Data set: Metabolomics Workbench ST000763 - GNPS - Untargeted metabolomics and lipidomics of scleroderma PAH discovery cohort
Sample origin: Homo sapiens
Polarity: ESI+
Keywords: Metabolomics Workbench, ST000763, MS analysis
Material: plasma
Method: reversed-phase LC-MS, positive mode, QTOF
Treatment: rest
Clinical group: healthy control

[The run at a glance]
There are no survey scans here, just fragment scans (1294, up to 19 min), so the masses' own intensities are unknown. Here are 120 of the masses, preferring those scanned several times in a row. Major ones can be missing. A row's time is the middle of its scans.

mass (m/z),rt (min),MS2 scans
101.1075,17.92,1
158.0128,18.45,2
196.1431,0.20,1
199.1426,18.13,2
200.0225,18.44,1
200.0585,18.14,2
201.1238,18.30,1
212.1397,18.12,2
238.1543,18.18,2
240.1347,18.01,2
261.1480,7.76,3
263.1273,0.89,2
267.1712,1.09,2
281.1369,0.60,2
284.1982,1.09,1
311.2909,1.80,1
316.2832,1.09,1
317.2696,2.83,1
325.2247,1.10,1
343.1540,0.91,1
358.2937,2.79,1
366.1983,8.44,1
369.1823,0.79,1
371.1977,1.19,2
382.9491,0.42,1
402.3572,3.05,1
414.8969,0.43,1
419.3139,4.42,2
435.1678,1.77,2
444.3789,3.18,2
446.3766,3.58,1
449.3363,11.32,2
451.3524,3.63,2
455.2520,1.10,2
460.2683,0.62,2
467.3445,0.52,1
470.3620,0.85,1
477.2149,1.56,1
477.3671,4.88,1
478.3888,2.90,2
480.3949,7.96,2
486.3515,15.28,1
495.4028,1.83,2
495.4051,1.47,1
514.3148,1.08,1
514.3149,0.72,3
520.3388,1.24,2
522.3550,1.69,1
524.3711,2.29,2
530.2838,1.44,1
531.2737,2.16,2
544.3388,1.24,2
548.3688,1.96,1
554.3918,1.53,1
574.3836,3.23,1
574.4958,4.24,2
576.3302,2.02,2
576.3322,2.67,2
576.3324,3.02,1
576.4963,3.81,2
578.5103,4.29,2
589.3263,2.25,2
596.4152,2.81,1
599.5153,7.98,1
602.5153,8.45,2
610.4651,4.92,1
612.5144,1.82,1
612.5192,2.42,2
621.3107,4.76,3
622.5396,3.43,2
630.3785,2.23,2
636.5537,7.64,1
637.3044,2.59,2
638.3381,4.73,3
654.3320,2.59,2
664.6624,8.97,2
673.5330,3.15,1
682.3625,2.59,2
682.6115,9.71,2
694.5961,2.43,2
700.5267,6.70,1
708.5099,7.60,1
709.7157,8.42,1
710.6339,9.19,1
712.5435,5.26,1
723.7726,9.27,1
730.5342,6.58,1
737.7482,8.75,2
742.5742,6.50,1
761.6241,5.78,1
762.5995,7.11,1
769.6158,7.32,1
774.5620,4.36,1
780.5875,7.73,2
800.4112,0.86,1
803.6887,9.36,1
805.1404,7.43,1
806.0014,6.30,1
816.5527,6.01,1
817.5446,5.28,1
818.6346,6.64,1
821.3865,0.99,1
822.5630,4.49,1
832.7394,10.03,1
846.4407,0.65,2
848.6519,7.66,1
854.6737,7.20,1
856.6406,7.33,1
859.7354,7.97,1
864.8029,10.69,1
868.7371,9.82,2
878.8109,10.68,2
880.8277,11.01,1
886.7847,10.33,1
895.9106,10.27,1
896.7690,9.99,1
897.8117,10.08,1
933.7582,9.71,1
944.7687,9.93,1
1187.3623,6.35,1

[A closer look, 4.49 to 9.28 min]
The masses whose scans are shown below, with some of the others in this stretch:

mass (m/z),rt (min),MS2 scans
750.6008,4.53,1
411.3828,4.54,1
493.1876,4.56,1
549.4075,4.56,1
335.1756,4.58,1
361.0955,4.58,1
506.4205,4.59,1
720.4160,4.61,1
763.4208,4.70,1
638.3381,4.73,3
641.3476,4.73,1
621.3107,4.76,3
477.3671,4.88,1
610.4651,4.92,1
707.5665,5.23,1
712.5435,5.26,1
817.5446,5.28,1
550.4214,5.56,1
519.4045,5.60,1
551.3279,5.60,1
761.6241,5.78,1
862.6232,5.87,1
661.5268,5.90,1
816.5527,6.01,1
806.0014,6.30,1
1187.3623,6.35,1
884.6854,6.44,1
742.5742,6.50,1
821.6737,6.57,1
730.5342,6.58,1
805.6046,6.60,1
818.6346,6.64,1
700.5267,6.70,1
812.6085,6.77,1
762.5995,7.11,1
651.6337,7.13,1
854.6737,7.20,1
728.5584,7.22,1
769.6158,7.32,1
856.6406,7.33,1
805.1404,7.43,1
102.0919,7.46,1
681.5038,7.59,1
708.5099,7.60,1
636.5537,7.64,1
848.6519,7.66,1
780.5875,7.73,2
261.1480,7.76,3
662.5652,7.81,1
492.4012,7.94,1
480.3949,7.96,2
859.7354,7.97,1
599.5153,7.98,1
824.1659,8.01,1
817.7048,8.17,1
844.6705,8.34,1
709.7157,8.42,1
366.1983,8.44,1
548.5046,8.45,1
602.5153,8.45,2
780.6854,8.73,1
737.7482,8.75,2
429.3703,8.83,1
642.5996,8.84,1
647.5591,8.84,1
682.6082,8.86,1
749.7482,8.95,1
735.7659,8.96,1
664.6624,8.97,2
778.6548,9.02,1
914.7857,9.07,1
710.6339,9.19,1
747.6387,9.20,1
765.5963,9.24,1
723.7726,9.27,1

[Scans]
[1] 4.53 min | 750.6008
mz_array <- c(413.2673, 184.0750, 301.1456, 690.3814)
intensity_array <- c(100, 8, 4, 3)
Formula candidates: C48H80NO5+, score 0.51. Assuming C48H80NO5+: assigned product ions: 413.2673 C26H37O4+, 184.0750 C12H10NO+. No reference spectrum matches.

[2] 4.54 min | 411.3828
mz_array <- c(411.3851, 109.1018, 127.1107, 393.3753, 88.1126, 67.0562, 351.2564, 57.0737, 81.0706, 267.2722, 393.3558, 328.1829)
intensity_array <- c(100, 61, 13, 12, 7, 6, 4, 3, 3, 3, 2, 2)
Best ion formula, uncertain: C26H51O3+. A better scan would help confirm this.
Peak assignments: 81.0706 C6H9+ | 109.1018 C8H13+ | 393.3753 C26H49O2+ (H2O lost) | 411.3851 C26H51O3+ (precursor)

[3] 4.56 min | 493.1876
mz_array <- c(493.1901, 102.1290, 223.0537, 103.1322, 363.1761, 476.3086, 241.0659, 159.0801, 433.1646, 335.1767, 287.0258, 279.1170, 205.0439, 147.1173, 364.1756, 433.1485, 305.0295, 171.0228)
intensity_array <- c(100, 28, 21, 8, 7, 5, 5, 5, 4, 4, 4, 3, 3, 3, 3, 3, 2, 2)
Low-mass fragments fit 147.1173 C11H15+. No formula scored well. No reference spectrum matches.

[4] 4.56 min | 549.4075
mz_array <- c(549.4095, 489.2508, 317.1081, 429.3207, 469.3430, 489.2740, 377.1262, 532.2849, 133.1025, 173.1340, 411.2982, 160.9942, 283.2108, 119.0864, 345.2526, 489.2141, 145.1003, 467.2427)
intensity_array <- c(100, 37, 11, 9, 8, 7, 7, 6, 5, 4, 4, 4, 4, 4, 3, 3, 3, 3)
Low-mass fragments fit 119.0864 C9H11+. No formula scored well. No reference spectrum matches.

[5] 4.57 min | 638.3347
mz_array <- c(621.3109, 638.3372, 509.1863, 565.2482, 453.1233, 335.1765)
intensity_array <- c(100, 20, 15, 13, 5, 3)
Best ion formula, uncertain: C33H54NO7P2+.
Peak assignments: 453.1233 C21H27O7P2+ | 509.1863 C25H35O7P2+ | 565.2482 C29H43O7P2+ (C4H11N lost) | 621.3109 C33H51O7P2+ (NH3 lost) | 638.3372 C33H54NO7P2+ (precursor)
Ranked candidates for C33H50O7P2 [M+NH4]+: CC(C)(C)c1ccc(OP2OCC3(CO2)COP(=O)(Oc2ccc(C(C)(C)C)cc2C(C)(C)C)OC3)c(C(C)(C)C)c1, p=39% | something else, p=61%

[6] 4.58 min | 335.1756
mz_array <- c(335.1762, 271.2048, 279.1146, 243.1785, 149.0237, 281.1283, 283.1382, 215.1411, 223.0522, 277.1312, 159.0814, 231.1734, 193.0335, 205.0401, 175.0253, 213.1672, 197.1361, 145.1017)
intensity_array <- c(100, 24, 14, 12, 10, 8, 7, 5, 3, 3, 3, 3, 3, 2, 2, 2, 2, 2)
Best ion formula, uncertain: C19H28O3P+. May be an in-source fragment.

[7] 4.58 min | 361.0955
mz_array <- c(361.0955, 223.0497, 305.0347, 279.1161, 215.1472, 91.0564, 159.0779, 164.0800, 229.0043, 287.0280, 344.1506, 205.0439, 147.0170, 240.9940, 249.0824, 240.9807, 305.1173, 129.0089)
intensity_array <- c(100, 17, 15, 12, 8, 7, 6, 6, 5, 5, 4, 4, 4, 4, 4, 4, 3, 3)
Best ion formula, uncertain: C15H23O6P2+. May be an in-source fragment.

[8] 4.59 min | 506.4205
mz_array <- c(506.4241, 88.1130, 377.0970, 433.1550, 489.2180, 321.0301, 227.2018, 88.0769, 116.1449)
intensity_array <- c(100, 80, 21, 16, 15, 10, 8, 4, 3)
Low-mass fragments fit 88.1130 C5H14N+. Formula candidates: C31H56NO4+, score 0.18. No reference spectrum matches.

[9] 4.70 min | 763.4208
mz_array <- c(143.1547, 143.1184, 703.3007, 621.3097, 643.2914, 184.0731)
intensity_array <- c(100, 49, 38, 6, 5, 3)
Low-mass fragments fit 143.1547 C8H19N2+, 143.1184 C7H15N2O+. No formula scored well. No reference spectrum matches.

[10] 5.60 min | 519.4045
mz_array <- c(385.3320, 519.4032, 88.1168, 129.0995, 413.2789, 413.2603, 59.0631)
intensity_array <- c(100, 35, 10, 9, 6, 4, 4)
Formula candidates: C32H55O5+, score 0.11. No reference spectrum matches.

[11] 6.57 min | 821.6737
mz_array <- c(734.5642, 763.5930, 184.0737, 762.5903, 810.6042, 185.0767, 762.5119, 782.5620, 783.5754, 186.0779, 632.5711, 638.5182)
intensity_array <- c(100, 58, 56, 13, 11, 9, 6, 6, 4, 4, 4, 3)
Composition C45H94N2O8P+; not identified further.

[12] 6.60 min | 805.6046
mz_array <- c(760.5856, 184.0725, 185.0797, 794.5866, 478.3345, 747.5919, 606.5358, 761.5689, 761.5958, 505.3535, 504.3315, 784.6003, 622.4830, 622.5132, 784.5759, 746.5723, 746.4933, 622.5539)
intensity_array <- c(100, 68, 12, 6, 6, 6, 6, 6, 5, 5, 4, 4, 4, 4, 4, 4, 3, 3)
Best ion formula, uncertain: C43H86N2O9P+.
Peak assignments: 184.0725 C5H15NO4P+ | 504.3315 C22H51NO9P+ | 747.5919 C42H84O8P+ (CH2N2O lost) | 760.5856 C42H83NO8P+ (CH3NO lost) | 761.5689 C42H82O9P+ (CH4N2 lost)

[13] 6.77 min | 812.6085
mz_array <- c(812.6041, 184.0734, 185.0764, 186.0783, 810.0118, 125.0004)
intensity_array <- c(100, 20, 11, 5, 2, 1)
Probably PC 38:4, C46H84NO8P, as [M+H]+. What was isolated is the M+2 isotope of that ion.

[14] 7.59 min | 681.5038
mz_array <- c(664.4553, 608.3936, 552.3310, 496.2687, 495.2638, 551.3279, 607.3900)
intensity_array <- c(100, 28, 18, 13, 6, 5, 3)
Best ion formula, uncertain: C41H70NaO6+. Another ion of the same compound would help confirm this. Some main peaks are unassigned, so the spectrum may be mixed.

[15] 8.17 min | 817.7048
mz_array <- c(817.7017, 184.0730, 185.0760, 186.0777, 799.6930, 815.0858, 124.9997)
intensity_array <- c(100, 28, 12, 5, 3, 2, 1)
A weak lead: SM 42:1;O2, C47H95N2O6P, [M+H]+. What was isolated is the M+2 isotope of that ion.

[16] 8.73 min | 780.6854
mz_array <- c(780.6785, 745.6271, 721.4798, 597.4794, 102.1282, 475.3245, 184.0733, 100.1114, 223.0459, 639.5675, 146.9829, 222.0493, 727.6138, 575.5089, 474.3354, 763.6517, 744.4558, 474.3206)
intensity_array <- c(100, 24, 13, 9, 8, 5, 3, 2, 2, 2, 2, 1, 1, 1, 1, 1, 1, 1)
Low-mass fragments fit 102.1282 C6H16N+, 100.1114 C6H14N+. No formula scored well. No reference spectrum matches.

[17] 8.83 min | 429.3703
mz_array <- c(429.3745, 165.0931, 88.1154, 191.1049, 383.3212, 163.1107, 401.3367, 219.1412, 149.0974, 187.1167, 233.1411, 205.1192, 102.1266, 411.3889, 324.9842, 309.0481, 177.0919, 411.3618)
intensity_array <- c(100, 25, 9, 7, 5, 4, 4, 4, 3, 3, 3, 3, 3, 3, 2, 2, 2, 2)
Composition C29H49O2+; not identified further. A better scan would help confirm this.

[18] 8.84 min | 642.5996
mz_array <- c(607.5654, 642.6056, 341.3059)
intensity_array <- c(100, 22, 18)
Best ion formula, uncertain: C39H80NO5+.
Peak assignments: 341.3059 C21H41O3+ | 607.5654 C39H75O4+ (H2O + NH3 lost) | 642.6056 C39H80NO5+ (precursor)

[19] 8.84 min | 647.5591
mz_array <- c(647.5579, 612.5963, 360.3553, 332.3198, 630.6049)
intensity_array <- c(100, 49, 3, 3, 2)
Best ion formula, uncertain: C39H76NaO5+.

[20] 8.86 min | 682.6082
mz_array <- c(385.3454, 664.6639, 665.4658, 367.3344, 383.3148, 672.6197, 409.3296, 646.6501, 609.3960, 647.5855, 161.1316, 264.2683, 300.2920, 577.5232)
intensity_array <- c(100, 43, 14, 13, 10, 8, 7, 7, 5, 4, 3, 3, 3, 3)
Best ion formula, uncertain: C45H80NO3+.
Peak assignments: 367.3344 C27H43+ | 385.3454 C27H45O+
Ranked candidates for C45H76O3 [M+NH4]+: 24-hydroxycholesterol 3-linoleoate, CCCCCC=CCC=CCCCCCCCC(=O)OC1CCC2(C)C(=CCC3C2CCC2(C)C(C(C)CCC(O)C(C)C)CCC32)C1, p=45% | something else, p=55%

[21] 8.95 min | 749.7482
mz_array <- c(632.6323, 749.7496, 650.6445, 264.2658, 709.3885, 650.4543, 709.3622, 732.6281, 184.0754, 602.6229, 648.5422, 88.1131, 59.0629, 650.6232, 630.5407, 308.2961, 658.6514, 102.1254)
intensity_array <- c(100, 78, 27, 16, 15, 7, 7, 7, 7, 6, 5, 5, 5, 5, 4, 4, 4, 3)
Formula candidates: C48H97N2O3+, score 0.29. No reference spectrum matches.

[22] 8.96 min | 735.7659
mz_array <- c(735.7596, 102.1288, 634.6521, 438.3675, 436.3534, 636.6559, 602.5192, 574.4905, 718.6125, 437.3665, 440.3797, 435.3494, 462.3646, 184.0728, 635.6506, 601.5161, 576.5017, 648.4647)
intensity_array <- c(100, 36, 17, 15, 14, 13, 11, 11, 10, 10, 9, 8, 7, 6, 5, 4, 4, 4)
Low-mass fragments fit 102.1288 C6H16N+. No formula scored well. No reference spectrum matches.

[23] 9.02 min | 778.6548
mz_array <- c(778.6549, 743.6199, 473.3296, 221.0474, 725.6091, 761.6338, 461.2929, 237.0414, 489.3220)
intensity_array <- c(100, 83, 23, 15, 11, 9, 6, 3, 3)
Best ion formula, uncertain: C47H88NO7+. The call may need more than this one scan.
Peak assignments: 725.6091 C47H81O5+ (2 H2O + NH3 lost) | 743.6199 C47H83O6+ (H2O + NH3 lost) | 761.6338 C47H85O7+ (NH3 lost) | 778.6549 C47H88NO7+ (precursor)

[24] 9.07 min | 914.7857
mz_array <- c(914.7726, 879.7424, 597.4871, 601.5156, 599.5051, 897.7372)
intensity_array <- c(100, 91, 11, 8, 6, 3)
Best ion formula, uncertain: C57H104NO7+.
Peak assignments: 597.4871 C39H65O4+ | 599.5051 C39H67O4+ | 879.7424 C57H99O6+ (H2O + NH3 lost) | 914.7726 C57H104NO7+ (precursor)

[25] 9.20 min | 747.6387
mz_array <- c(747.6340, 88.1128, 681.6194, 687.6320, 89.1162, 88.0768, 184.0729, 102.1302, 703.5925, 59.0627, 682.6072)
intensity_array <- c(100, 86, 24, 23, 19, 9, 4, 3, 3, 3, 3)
Best ion formula, uncertain: C49H83N2O3+. Another ion of the same compound would help confirm this.
Peak assignments: 88.0768 C4H10NO+ | 88.1128 C5H14N+ | 681.6194 C46H81O3+ (C3H2N2 lost) | 687.6320 C48H81NO+• | 747.6340 C49H83N2O3+ (precursor)

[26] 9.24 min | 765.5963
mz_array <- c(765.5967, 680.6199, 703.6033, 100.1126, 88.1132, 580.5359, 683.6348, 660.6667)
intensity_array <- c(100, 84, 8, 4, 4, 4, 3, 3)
Best ion formula, uncertain: C47H82NaO6+. Another ion of the same compound would help confirm this.

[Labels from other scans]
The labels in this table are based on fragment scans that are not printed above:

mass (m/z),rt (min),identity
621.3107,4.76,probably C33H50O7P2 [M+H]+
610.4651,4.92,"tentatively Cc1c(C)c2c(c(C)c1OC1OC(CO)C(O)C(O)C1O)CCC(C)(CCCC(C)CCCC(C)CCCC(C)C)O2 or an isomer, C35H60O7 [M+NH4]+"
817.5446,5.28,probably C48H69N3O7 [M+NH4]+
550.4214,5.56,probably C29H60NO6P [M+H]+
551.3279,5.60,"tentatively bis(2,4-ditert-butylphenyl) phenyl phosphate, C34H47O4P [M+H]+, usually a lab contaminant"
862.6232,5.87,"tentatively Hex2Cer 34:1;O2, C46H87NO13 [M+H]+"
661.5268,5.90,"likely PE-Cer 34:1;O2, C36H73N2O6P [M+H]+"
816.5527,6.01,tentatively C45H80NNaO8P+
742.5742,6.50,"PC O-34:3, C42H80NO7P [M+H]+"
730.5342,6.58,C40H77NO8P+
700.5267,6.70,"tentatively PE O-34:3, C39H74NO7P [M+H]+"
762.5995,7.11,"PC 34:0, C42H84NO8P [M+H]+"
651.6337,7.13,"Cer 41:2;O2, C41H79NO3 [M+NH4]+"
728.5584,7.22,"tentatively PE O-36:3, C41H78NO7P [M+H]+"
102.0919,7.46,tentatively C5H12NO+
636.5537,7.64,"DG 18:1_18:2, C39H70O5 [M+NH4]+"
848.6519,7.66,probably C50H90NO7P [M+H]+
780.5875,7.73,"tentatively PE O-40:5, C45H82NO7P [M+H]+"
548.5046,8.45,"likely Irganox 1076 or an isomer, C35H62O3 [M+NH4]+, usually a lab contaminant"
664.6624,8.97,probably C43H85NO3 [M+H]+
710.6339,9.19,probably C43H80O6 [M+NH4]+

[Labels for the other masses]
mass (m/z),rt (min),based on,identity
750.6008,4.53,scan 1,unknown
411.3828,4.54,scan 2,tentatively C26H51O3+
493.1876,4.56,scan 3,unknown
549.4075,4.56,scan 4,unknown
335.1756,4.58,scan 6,tentatively C19H28O3P+
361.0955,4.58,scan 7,tentatively C15H23O6P2+
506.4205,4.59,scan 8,unknown
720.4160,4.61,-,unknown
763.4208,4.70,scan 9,unknown
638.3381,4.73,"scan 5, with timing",probably [M+NH4]+ of the molecule that gives 621.3107 (C33H50O7P2)
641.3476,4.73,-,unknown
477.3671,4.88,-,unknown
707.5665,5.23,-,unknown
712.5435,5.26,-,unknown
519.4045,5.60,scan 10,unknown
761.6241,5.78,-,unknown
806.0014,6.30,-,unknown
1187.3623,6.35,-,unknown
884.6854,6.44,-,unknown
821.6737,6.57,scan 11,probably C45H94N2O8P+
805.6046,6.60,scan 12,tentatively C43H86N2O9P+
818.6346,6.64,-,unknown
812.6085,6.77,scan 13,perhaps an isotope peak of C46H85NO8P+
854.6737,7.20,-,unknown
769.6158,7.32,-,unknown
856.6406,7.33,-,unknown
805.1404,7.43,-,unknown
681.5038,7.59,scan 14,tentatively C41H70NaO6+ (the spectrum may be mixed)
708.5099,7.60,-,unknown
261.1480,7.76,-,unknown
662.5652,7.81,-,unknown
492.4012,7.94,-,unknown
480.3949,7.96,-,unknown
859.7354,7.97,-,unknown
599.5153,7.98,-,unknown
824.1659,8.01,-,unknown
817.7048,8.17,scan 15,perhaps an isotope peak of C47H96N2O6P+
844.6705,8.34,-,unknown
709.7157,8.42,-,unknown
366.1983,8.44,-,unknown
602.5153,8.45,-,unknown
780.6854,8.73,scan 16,unknown
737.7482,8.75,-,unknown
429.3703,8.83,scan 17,probably C29H49O2+
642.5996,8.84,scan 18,tentatively C39H80NO5+
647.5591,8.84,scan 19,tentatively C39H76NaO5+
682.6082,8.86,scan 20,tentatively C45H80NO3+
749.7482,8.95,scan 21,unknown
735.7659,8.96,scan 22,unknown
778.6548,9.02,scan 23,tentatively C47H88NO7+
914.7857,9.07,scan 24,tentatively C57H104NO7+
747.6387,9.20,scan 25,tentatively C49H83N2O3+
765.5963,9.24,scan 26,tentatively C47H82NaO6+
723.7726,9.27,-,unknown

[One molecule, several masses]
- At 4.76 min, 2 masses probably come from one molecule, C33H50O7P2: 621.3107 [M+H]+ and 638.3381 [M+NH4]+.